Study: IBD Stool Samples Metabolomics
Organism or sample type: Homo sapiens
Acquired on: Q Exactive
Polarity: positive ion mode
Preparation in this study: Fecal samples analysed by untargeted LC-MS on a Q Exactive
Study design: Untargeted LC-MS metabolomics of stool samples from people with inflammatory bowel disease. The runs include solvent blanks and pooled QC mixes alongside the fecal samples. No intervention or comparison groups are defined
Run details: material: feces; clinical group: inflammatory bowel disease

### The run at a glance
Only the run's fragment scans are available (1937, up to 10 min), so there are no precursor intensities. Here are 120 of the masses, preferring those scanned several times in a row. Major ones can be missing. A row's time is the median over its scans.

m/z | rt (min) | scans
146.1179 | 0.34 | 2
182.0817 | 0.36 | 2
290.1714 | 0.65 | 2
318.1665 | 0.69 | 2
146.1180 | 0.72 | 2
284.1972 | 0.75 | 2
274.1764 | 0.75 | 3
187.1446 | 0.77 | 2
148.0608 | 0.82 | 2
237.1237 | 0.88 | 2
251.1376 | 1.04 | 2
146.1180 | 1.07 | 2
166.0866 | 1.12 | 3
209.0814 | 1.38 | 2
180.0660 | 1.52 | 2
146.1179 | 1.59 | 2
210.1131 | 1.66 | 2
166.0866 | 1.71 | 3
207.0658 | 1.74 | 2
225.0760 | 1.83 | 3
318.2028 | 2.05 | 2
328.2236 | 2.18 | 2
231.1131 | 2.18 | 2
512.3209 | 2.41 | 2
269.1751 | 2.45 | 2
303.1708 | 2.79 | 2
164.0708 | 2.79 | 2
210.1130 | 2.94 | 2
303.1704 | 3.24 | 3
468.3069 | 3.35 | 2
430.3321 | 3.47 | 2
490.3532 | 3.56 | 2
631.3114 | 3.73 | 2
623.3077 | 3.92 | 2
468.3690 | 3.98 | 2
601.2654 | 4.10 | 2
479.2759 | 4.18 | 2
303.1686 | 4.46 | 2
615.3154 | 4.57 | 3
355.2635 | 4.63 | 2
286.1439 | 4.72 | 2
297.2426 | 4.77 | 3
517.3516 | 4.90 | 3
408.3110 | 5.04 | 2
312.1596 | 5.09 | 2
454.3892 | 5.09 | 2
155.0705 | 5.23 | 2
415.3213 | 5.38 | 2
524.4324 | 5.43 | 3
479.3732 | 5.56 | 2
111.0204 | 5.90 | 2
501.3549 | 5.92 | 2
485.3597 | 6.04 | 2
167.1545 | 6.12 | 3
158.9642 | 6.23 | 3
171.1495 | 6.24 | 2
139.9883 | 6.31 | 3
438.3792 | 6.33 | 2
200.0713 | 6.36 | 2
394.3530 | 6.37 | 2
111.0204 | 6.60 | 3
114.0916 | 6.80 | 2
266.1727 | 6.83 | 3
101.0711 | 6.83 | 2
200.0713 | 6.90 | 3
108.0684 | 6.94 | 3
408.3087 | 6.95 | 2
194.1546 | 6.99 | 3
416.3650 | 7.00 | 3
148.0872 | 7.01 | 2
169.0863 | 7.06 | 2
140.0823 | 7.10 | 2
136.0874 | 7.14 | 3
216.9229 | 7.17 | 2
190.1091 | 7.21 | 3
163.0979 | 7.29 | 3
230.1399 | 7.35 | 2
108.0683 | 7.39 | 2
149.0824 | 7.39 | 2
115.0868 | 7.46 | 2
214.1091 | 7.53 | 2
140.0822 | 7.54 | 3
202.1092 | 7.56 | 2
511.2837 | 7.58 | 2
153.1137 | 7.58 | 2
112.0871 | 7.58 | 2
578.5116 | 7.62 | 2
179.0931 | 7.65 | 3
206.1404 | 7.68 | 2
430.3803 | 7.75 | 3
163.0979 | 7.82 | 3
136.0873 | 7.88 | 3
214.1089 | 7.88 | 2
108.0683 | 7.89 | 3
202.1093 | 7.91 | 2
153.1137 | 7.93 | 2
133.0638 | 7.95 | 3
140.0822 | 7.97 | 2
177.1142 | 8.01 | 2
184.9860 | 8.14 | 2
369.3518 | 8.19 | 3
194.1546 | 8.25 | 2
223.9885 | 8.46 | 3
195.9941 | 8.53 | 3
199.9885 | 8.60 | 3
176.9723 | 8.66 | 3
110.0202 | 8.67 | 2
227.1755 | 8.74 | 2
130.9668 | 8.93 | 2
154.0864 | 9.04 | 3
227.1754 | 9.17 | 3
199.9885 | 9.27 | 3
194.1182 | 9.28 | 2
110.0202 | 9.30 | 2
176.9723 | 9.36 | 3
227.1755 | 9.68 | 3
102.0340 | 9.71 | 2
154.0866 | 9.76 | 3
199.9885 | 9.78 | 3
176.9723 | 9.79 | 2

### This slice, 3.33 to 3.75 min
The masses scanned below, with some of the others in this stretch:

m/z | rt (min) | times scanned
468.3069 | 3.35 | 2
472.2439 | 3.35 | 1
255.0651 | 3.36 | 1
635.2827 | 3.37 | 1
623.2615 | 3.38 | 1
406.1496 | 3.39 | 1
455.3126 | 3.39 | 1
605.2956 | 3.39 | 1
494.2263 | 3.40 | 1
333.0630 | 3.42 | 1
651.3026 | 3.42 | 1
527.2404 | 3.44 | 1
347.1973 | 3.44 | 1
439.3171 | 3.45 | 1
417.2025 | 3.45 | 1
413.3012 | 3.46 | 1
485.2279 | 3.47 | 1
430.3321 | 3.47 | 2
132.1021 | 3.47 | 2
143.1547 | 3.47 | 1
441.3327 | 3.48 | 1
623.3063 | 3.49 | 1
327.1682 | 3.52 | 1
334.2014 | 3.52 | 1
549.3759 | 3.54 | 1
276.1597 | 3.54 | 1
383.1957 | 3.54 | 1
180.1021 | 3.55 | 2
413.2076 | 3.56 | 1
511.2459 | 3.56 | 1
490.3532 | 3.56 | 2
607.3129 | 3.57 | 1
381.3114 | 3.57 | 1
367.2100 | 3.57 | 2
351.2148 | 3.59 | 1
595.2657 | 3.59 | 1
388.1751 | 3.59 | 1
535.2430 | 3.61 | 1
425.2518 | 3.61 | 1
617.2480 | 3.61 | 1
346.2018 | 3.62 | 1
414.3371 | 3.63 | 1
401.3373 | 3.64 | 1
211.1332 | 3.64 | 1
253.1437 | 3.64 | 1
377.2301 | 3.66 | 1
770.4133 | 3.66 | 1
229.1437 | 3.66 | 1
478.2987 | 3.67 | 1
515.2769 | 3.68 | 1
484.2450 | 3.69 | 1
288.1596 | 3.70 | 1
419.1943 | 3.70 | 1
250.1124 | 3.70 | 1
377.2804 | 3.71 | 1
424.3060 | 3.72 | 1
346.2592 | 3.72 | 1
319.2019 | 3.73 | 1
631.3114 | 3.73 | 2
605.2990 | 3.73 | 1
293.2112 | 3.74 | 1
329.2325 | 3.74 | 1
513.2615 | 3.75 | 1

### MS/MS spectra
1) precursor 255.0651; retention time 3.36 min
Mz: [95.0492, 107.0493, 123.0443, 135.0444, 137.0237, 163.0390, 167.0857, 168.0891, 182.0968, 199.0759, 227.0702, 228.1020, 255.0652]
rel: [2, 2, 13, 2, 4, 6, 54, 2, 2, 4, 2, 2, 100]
Tentatively Daidzein, O=c1c(-c2ccc(O)cc2)coc2cc(O)ccc12 or a related isomer (C15H10O4, [M+H]+).
Candidates for C15H10O4 [M+H]+, with the chance of each: Daidzein, O=c1c(-c2ccc(O)cc2)coc2cc(O)ccc12, p=38%; Hispidol, O=C1C(=Cc2ccc(O)cc2)Oc2cc(O)ccc21, p=11%; O=C1C(=Cc2ccccc2O)Oc2cc(O)ccc21, p=4%; O=C1C(=Cc2ccccc2O)Oc2ccc(O)cc21, p=3%; not listed, p=44%
Fragment ions: 255.0652 precursor; 199.0759 C13H11O2+; 167.0857 C13H11+; 163.0390 C9H7O3+; 137.0237 C7H5O3+; 123.0443 C7H7O2+; 107.0493 C7H7O+

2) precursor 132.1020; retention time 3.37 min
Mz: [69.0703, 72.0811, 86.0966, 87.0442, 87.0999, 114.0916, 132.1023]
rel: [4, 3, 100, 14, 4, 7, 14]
Ion formula C6H14NO2+; adduct and structure open.
Fragment ions: 132.1023 precursor; 114.0916 C6H12NO+; 87.0442 C4H7O2+; 86.0966 C5H12N+

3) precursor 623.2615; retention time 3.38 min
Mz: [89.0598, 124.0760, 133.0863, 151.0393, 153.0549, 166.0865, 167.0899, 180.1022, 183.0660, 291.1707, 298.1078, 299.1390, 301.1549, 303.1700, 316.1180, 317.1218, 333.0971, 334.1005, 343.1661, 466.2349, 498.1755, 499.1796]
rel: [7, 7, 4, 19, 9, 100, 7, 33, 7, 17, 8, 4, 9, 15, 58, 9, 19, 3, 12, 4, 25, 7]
Low-mass fragments fit 153.0549 C8H9O3+, 124.0760 C7H10NO+, 89.0598 C4H9O2+. Tentative formulas, best first: C28H44N2NaO10S+ 0.20. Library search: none.

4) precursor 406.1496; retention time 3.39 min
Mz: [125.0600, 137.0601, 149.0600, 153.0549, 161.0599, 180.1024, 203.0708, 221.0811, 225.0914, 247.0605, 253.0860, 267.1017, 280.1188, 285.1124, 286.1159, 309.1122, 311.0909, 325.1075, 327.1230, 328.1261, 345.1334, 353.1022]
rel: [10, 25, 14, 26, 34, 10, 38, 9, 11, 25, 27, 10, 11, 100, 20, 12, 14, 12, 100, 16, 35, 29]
Ion C20H24NO8+, likely [M+NH4]+ of C20H20O8; structure open.
Candidates for C20H20O8 [M+NH4]+, with the chance of each: COc1cc(C2Oc3c(OC)cc(CCC(=O)O)cc3C2C(=O)O)ccc1O (in silico), p=12%; COc1cc(C2OC(O)C3C(c4ccc(O)c(OC)c4)OC(=O)C23)ccc1O, p=4%; COc1cc(C2c3cc(O)c(OC)cc3C(CC(=O)O)C2C(=O)O)ccc1O, p=4%; not listed, p=80%
Fragment ions: 353.1022 C20H17O6+; 345.1334 C19H21O6+; 327.1230 C19H19O5+; 325.1075 C19H17O5+; 309.1122 C19H17O4+; 285.1124 C17H17O4+; 280.1188 C14H18NO5+; 267.1017 C17H15O3+; 253.0860 C16H13O3+; 247.0605 C13H11O5+; 225.0914 C15H13O2+; 221.0811 C12H13O4+; 203.0708 C12H11O3+; 180.1024 C10H14NO2+; 161.0599 C10H9O2+; 153.0549 C8H9O3+; 149.0600 C9H9O2+; 137.0601 C8H9O2+; 125.0600 C7H9O2+

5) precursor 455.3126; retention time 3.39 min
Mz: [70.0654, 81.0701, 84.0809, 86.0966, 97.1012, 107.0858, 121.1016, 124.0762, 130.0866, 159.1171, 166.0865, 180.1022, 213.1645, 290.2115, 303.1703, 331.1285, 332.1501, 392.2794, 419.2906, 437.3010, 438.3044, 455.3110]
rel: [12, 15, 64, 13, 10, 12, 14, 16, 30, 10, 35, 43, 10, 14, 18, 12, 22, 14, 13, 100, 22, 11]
Best ion formula, uncertain: C24H43N2O6+. A better scan would help confirm this.
Fragment ions: 455.3110 precursor; 437.3010 C24H41N2O5+; 419.2906 C24H39N2O4+; 392.2794 C23H38NO4+; 290.2115 C18H28NO2+; 213.1645 C16H21+; 180.1022 C10H14NO2+; 166.0865 C9H12NO2+; 159.1171 C12H15+; 130.0866 C6H12NO2+; 124.0762 C7H10NO+; 121.1016 C9H13+; 107.0858 C8H11+; 97.1012 C7H13+; 86.0966 C5H12N+; 84.0809 C5H10N+; 81.0701 C6H9+; 70.0654 C4H8N+

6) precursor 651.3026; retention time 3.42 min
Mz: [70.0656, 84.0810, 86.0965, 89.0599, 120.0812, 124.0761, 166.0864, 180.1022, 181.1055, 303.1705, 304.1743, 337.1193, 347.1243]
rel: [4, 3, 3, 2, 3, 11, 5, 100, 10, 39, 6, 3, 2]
Best ion formula, uncertain: C34H43N4O9+. Another ion of the same compound would help confirm this.
Fragment ions: 303.1705 C17H23N2O3+; 180.1022 C10H14NO2+; 166.0864 C9H12NO2+; 124.0761 C7H10NO+

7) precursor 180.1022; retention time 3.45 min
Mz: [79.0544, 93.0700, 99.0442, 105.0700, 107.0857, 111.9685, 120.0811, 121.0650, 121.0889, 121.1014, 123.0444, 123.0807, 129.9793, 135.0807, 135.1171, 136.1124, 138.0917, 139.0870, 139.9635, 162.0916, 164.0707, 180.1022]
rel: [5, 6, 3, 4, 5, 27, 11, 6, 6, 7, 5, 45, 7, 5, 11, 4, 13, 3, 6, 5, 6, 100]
Ion formula C10H14NO2+; adduct and structure open.
Fragment ions: 180.1022 precursor; 164.0707 C9H10NO2+; 162.0916 C10H12NO+; 138.0917 C8H12NO+; 136.1124 C9H14N+; 135.0807 C9H11O+; 123.0807 C8H11O+; 123.0444 C7H7O2+; 121.1014 C9H13+; 121.0889 C8H11N+•; 121.0650 C8H9O+; 120.0811 C8H10N+; 107.0857 C8H11+; 105.0700 C8H9+; 99.0442 C5H7O2+; 93.0700 C7H9+; 79.0544 C6H7+

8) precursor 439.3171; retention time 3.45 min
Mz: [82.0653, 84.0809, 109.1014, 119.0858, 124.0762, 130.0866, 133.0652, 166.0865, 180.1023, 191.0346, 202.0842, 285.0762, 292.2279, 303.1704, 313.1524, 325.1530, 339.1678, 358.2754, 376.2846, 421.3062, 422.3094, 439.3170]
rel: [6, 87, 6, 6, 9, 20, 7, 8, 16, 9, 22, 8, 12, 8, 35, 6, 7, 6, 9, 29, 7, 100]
Precursor loses H2O to 421.3062. Low-mass fragments fit 130.0866 C6H12NO2+, 124.0762 C7H10NO+, 119.0858 C9H11+, 109.1014 C8H13+, 84.0809 C5H10N+, 82.0653 C5H8N+. Possible markers: 84.0809 (lysine or pipecolate immonium). Formula: undetermined. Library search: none.

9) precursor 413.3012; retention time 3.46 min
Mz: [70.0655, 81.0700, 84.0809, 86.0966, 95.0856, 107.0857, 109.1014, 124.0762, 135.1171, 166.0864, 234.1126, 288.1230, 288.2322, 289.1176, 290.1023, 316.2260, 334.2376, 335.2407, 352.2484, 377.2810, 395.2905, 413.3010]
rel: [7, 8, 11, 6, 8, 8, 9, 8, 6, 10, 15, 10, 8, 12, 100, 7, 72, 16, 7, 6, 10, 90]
Best ion formula, uncertain: C22H41N2O5+. The call may need more than this one scan.

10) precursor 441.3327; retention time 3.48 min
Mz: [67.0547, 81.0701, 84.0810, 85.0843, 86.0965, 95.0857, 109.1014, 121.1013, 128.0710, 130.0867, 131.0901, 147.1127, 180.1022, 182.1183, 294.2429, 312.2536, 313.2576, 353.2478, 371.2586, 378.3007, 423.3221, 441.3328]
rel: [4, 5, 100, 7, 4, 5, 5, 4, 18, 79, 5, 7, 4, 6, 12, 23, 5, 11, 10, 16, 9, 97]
Ion C24H45N2O5+, likely [M+H]+ of C24H44N2O5; structure open. Class: Carboxylic acids and derivatives.
Fragment ions: 441.3328 precursor; 423.3221 C24H43N2O4+; 378.3007 C23H40NO3+; 312.2536 C18H34NO3+; 294.2429 C18H32NO2+; 182.1183 C10H16NO2+; 147.1127 C6H15N2O2+; 130.0867 C6H12NO2+; 128.0710 C6H10NO2+; 121.1013 C9H13+; 109.1014 C8H13+; 95.0857 C7H11+; 84.0810 C5H10N+; 81.0701 C6H9+; 67.0547 C5H7+

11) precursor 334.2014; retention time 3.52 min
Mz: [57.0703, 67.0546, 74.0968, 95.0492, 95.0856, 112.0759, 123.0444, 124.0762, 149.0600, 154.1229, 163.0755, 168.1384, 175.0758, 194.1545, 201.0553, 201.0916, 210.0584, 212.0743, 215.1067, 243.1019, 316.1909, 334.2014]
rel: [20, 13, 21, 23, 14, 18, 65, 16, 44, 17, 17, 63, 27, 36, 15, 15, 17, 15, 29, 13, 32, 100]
Ion C19H28NO4+, likely [M+H]+ of C19H27NO4; structure open.
Candidates for C19H27NO4 [M+H]+, with the chance of each: CC(C)CNC(=O)C=CC=CCC(O)CCc1ccc(O)c(O)c1 (in silico), p=17%; not listed, p=83%
Fragment ions: 334.2014 precursor; 316.1909 C19H26NO3+; 215.1067 C14H15O2+; 201.0916 C13H13O2+; 194.1545 C12H20NO+; 175.0758 C11H11O2+; 168.1384 C10H18NO+; 163.0755 C10H11O2+; 154.1229 C9H16NO+; 149.0600 C9H9O2+; 124.0762 C7H10NO+; 123.0444 C7H7O2+; 112.0759 C6H10NO+; 95.0856 C7H11+; 95.0492 C6H7O+; 74.0968 C4H12N+; 67.0546 C5H7+; 57.0703 C4H9+

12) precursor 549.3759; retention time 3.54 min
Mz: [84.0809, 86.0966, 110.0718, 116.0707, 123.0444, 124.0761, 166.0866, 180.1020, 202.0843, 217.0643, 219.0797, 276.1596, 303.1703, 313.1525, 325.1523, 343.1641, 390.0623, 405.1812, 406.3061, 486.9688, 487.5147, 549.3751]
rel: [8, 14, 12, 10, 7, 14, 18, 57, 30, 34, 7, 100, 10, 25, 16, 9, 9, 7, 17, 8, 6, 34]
Low-mass fragments fit 166.0866 C9H12NO2+, 124.0761 C7H10NO+, 123.0444 C7H7O2+, 116.0707 C5H10NO2+, 110.0718 C5H8N3+, 86.0966 C5H12N+, 84.0809 C5H10N+. Formula: undetermined. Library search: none.

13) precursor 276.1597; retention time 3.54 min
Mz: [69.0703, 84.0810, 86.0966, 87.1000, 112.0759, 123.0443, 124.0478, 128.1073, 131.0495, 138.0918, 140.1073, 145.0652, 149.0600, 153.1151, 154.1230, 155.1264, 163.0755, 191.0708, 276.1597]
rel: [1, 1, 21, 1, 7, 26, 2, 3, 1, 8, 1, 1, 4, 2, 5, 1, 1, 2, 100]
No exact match. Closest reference: Piperanine, O=C(C=CCCc1ccc2c(c1)OCO2)N1CCCCC1 ([M+H]+ 288.1594), shifted by -12.0000 (-C). That gives C16H21NO3 ([M+H]+). Treat the relationship as a lead only.
Fragment ions: 276.1597 precursor; 191.0708 C11H11O3+; 163.0755 C10H11O2+; 154.1230 C9H16NO+; 149.0600 C9H9O2+; 145.0652 C10H9O+; 140.1073 C8H14NO+; 138.0918 C8H12NO+; 131.0495 C9H7O+; 128.1073 C7H14NO+; 123.0443 C7H7O2+; 112.0759 C6H10NO+; 86.0966 C5H12N+; 84.0810 C5H10N+; 69.0703 C5H9+

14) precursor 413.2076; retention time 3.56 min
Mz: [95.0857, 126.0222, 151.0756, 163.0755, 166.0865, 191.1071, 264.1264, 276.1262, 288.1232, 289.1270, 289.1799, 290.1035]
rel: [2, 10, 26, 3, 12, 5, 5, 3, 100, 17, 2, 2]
Best ion formula, uncertain: C23H29N2O5+. The call may need more than this one scan.
Candidates for C23H28N2O5 [M+H]+, with the chance of each: Reserpiline, COC(=O)C1=COC(C)C2CN3CCc4c([nH]c5cc(OC)c(OC)cc45)C3CC12, p=32%; not listed, p=68%
Fragment ions: 288.1232 C16H18NO4+; 191.1071 C12H15O2+; 166.0865 C9H12NO2+; 151.0756 C9H11O2+

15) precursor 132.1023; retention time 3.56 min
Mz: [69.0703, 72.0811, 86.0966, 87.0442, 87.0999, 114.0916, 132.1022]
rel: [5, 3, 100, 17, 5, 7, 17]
Ion C6H14NO2+, likely [M+H]+ of C6H13NO2; structure open.
Candidates for C6H13NO2 [M+H]+, with the chance of each: 2-(propylamino)propanoic acid, CCCNC(C)C(=O)O, p=8%; Leucine, CC(C)CC(N)C(=O)O, p=8%; not listed, p=84%
Fragment ions: 132.1022 precursor; 114.0916 C6H12NO+; 87.0442 C4H7O2+; 86.0966 C5H12N+; 69.0703 C5H9+

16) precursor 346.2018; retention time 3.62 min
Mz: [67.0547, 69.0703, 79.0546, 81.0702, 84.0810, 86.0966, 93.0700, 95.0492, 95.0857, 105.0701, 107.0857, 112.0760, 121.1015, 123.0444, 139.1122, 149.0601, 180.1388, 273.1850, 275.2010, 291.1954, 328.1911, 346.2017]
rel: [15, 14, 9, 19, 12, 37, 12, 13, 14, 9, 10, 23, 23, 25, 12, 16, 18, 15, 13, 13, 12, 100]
Ion formula C20H28NO4+; adduct and structure open.
Fragment ions: 346.2017 precursor; 328.1911 C20H26NO3+; 291.1954 C18H27O3+; 275.2010 C18H27O2+; 273.1850 C18H25O2+; 180.1388 C11H18NO+; 149.0601 C9H9O2+; 139.1122 C9H15O+; 123.0444 C7H7O2+; 121.1015 C9H13+; 112.0760 C6H10NO+; 107.0857 C8H11+; 105.0701 C8H9+; 95.0857 C7H11+; 95.0492 C6H7O+; 93.0700 C7H9+; 86.0966 C5H12N+; 84.0810 C5H10N+; 81.0702 C6H9+; 79.0546 C6H7+; 69.0703 C5H9+; 67.0547 C5H7+

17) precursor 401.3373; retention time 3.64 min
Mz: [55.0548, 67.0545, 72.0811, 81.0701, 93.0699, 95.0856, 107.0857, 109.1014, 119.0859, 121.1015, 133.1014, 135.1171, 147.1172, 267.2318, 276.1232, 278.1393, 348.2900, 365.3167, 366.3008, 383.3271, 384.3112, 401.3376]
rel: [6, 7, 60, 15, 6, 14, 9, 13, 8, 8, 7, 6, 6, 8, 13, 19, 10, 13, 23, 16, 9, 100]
Ion C22H45N2O4+, likely [M+H]+ of C22H44N2O4; structure open.
Fragment ions: 401.3376 precursor; 384.3112 C22H42NO4+; 383.3271 C22H43N2O3+; 366.3008 C22H40NO3+; 365.3167 C22H41N2O2+; 348.2900 C22H38NO2+; 267.2318 C17H31O2+; 147.1172 C11H15+; 135.1171 C10H15+; 133.1014 C10H13+; 121.1015 C9H13+; 119.0859 C9H11+; 109.1014 C8H13+; 107.0857 C8H11+; 95.0856 C7H11+; 93.0699 C7H9+; 81.0701 C6H9+; 72.0811 C4H10N+; 67.0545 C5H7+; 55.0548 C4H7+

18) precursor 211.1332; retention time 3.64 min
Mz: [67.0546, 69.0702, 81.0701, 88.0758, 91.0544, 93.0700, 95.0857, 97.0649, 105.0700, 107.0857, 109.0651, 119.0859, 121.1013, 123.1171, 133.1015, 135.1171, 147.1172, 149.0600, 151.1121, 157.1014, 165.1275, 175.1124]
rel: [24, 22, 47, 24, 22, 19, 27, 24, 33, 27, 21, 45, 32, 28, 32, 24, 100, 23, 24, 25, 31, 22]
Ion formula C12H19O3+; adduct and structure open.
Fragment ions: 175.1124 C12H15O+; 165.1275 C11H17O+; 157.1014 C12H13+; 151.1121 C10H15O+; 149.0600 C9H9O2+; 147.1172 C11H15+; 135.1171 C10H15+; 133.1015 C10H13+; 123.1171 C9H15+; 121.1013 C9H13+; 119.0859 C9H11+; 109.0651 C7H9O+; 107.0857 C8H11+; 105.0700 C8H9+; 97.0649 C6H9O+; 95.0857 C7H11+; 93.0700 C7H9+; 91.0544 C7H7+; 81.0701 C6H9+; 69.0702 C5H9+; 67.0546 C5H7+

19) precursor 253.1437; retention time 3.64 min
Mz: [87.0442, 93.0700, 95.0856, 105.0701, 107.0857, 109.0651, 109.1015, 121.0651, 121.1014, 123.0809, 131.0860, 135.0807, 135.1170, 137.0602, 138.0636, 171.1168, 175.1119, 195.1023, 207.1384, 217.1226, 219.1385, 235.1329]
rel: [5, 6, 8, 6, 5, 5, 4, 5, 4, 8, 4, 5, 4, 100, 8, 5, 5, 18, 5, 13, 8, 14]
Ion C14H21O4+, likely [M+H]+ of C14H20O4; structure open.
Fragment ions: 235.1329 C14H19O3+; 217.1226 C14H17O2+; 207.1384 C13H19O2+; 195.1023 C11H15O3+; 175.1119 C12H15O+; 171.1168 C13H15+; 137.0602 C8H9O2+; 135.1170 C10H15+; 135.0807 C9H11O+; 131.0860 C10H11+; 123.0809 C8H11O+; 121.0651 C8H9O+; 109.1015 C8H13+; 109.0651 C7H9O+; 107.0857 C8H11+; 105.0701 C8H9+; 95.0856 C7H11+; 93.0700 C7H9+; 87.0442 C4H7O2+

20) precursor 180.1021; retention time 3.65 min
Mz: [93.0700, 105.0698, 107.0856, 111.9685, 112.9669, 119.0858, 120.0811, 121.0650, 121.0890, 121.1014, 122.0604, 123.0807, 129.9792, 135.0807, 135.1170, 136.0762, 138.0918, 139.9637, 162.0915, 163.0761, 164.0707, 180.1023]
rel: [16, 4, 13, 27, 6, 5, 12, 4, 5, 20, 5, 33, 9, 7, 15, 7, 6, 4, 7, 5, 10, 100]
Ion formula C10H14NO2+; adduct and structure open.
Fragment ions: 180.1023 precursor; 164.0707 C9H10NO2+; 163.0761 C10H11O2+; 162.0915 C10H12NO+; 138.0918 C8H12NO+; 136.0762 C8H10NO+; 135.0807 C9H11O+; 123.0807 C8H11O+; 122.0604 C7H8NO+; 121.1014 C9H13+; 121.0890 C8H11N+•; 121.0650 C8H9O+; 120.0811 C8H10N+; 119.0858 C9H11+; 107.0856 C8H11+; 105.0698 C8H9+; 93.0700 C7H9+

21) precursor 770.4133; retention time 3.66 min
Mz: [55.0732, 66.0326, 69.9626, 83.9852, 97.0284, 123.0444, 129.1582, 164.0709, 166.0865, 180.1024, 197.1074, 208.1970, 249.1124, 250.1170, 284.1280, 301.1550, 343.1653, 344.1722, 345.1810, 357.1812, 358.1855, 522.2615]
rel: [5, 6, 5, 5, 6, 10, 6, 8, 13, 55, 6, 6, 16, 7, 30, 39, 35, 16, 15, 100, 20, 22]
Low-mass fragments fit 123.0444 C7H7O2+, 97.0284 C5H5O2+. Formula: undetermined. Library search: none.

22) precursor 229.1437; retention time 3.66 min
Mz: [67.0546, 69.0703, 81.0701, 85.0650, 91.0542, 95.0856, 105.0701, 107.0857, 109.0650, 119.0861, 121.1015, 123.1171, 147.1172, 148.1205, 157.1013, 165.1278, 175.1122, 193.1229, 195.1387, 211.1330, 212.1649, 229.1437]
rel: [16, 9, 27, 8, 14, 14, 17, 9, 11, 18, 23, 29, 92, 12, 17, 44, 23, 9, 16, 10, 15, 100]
Tentative: FA 12:2;O2 (C12H20O4, [M+H]+).
Fragment ions: 229.1437 precursor; 193.1229 C12H17O2+; 175.1122 C12H15O+; 165.1278 C11H17O+; 157.1013 C12H13+; 147.1172 C11H15+; 123.1171 C9H15+; 121.1015 C9H13+; 119.0861 C9H11+; 109.0650 C7H9O+; 107.0857 C8H11+; 105.0701 C8H9+; 95.0856 C7H11+; 91.0542 C7H7+; 85.0650 C5H9O+; 81.0701 C6H9+; 69.0703 C5H9+; 67.0546 C5H7+

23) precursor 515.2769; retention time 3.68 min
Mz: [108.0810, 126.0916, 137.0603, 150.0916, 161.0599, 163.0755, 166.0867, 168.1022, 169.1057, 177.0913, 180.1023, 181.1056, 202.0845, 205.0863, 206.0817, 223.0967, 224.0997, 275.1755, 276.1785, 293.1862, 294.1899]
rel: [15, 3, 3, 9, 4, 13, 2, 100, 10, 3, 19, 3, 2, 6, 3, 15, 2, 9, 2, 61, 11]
Low-mass fragments fit 150.0916 C9H12NO+, 108.0810 C7H10N+. Formula: undetermined. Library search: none.

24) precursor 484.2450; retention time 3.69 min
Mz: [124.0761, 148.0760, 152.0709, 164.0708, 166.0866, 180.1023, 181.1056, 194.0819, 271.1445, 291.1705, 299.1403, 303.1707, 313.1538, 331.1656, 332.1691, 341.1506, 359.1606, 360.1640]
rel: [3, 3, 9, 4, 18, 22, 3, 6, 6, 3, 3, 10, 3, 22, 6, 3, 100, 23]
Ion C26H34N3O6+, likely [M+H]+ of C26H33N3O6; structure open. Class: Tetrapyrroles and derivatives.
Fragment ions: 359.1606 C19H23N2O5+; 331.1656 C18H23N2O4+; 303.1707 C17H23N2O3+; 271.1445 C16H19N2O2+; 194.0819 C10H12NO3+; 180.1023 C10H14NO2+; 166.0866 C9H12NO2+; 152.0709 C8H10NO2+

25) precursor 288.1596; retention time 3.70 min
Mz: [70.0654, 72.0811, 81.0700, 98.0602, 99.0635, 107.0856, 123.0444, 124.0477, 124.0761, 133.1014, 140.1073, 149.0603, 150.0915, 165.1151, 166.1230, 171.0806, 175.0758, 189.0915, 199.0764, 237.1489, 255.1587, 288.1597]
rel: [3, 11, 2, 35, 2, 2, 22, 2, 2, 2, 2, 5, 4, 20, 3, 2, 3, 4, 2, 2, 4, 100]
Ion C17H22NO3+, likely [M+H]+ of C17H21NO3; structure open.
Candidates for C17H21NO3 [M+H]+, with the chance of each: O=C(C=CC=CCCc1ccc(O)c(O)c1)N1CCCC1 (in silico), p=18%; not listed, p=82%
Fragment ions: 288.1597 precursor; 199.0764 C13H11O2+; 189.0915 C12H13O2+; 175.0758 C11H11O2+; 171.0806 C12H11O+; 166.1230 C10H16NO+; 165.1151 C10H15NO+•; 150.0915 C9H12NO+; 149.0603 C9H9O2+; 140.1073 C8H14NO+; 133.1014 C10H13+; 124.0761 C7H10NO+; 123.0444 C7H7O2+; 107.0856 C8H11+; 98.0602 C5H8NO+; 81.0700 C6H9+; 72.0811 C4H10N+; 70.0654 C4H8N+

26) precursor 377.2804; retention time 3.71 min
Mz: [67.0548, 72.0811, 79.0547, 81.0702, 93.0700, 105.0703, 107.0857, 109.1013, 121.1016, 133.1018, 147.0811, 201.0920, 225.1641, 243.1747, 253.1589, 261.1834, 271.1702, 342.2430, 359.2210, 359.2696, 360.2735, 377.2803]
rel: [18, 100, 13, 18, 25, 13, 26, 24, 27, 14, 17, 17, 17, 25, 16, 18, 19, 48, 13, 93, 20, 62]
Ion C22H37N2O3+, likely [M+H]+ of C22H36N2O3; structure open.
Fragment ions: 377.2803 precursor; 359.2696 C22H35N2O2+; 342.2430 C22H32NO2+; 243.1747 C17H23O+; 201.0920 C13H13O2+; 147.0811 C10H11O+; 133.1018 C10H13+; 121.1016 C9H13+; 109.1013 C8H13+; 107.0857 C8H11+; 105.0703 C8H9+; 93.0700 C7H9+; 81.0702 C6H9+; 79.0547 C6H7+; 72.0811 C4H10N+; 67.0548 C5H7+

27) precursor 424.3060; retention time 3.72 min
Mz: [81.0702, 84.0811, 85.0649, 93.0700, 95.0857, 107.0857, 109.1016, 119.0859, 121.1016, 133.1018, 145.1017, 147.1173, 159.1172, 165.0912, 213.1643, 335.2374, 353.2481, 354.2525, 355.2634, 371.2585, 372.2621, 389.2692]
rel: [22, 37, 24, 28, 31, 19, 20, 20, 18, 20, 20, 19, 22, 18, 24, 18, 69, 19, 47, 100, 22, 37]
Ion formula C24H42NO5+; adduct and structure open. Class: Steroids and steroid derivatives.
Fragment ions: 389.2692 C24H37O4+; 371.2585 C24H35O3+; 353.2481 C24H33O2+; 335.2374 C24H31O+; 213.1643 C16H21+; 165.0912 C10H13O2+; 159.1172 C12H15+; 147.1173 C11H15+; 145.1017 C11H13+; 133.1018 C10H13+; 121.1016 C9H13+; 119.0859 C9H11+; 109.1016 C8H13+; 107.0857 C8H11+; 95.0857 C7H11+; 93.0700 C7H9+; 85.0649 C5H9O+; 81.0702 C6H9+

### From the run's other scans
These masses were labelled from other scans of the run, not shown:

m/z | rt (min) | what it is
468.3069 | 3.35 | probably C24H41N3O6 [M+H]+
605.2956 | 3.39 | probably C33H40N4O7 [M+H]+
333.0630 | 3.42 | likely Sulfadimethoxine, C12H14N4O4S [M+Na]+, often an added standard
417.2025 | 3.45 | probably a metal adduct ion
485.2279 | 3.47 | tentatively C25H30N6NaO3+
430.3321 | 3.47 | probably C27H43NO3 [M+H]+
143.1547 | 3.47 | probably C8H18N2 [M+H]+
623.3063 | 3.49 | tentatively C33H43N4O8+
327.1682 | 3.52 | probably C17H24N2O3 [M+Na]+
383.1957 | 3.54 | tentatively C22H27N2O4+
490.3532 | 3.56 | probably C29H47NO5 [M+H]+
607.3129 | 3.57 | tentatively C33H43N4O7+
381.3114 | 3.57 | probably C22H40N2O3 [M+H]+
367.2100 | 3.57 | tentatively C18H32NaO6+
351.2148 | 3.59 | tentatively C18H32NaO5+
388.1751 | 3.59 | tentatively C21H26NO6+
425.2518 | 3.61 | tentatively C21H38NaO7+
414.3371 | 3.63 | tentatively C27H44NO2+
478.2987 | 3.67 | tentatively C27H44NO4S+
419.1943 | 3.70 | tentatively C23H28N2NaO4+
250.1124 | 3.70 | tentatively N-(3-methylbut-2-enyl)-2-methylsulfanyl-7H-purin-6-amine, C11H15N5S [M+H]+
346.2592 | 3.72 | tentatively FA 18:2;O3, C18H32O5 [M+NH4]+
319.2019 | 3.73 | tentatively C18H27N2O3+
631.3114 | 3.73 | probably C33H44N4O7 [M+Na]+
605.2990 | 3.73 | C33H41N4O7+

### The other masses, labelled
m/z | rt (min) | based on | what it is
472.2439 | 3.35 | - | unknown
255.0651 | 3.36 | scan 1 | tentatively Daidzein or an isomer, C15H10O4 [M+H]+
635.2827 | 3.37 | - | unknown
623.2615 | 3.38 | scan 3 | unknown
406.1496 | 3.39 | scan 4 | probably C20H20O8 [M+NH4]+
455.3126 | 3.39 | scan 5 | tentatively C24H43N2O6+
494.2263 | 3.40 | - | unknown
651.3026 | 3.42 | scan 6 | tentatively C34H43N4O9+
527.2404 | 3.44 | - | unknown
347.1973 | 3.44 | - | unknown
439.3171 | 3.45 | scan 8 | unknown
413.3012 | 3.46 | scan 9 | tentatively C22H41N2O5+
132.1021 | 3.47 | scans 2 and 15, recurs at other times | probably C6H13NO2 [M+H]+ (perhaps background, or a peak's tail)
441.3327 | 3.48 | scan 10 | probably C24H44N2O5 [M+H]+
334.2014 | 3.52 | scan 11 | probably C19H27NO4 [M+H]+
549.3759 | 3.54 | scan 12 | unknown
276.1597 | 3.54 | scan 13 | probably C16H21NO3 [M+H]+
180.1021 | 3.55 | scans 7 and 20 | C10H14NO2+
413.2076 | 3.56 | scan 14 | tentatively C23H29N2O5+
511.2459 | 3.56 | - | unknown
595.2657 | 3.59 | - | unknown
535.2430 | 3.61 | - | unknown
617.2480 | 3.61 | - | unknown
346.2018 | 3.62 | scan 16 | C20H28NO4+
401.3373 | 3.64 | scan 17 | probably C22H44N2O4 [M+H]+
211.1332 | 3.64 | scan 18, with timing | probably [M+H-H2O]+ of the molecule that gives 229.1437 (tentatively FA 12:2;O2 or an isomer)
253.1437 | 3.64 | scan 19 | probably C14H20O4 [M+H]+
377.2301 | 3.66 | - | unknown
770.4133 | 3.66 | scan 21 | unknown
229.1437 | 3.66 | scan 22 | tentatively FA 12:2;O2 or an isomer, C12H20O4 [M+H]+
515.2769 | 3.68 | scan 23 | unknown
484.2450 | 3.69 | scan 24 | probably C26H33N3O6 [M+H]+
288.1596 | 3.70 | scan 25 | probably C17H21NO3 [M+H]+
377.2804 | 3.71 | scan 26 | probably C22H36N2O3 [M+H]+
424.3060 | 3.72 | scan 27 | C24H42NO5+
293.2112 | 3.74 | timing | probably [M+H-2H2O]+ of the molecule that gives 346.2592 (tentatively FA 18:2;O3)
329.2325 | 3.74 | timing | probably [M+H]+ of the molecule that gives 346.2592 (tentatively FA 18:2;O3)
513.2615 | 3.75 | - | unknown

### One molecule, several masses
- At 3.66 min, 2 masses probably come from one molecule, tentatively FA 12:2;O2 or an isomer (C12H20O4): 229.1437 [M+H]+ and 211.1332 [M+H-H2O]+.
- At 3.72 min, 3 masses probably come from one molecule, tentatively FA 18:2;O3 (C18H32O5): 346.2592 [M+NH4]+, 329.2325 [M+H]+ and 293.2112 [M+H-2H2O]+.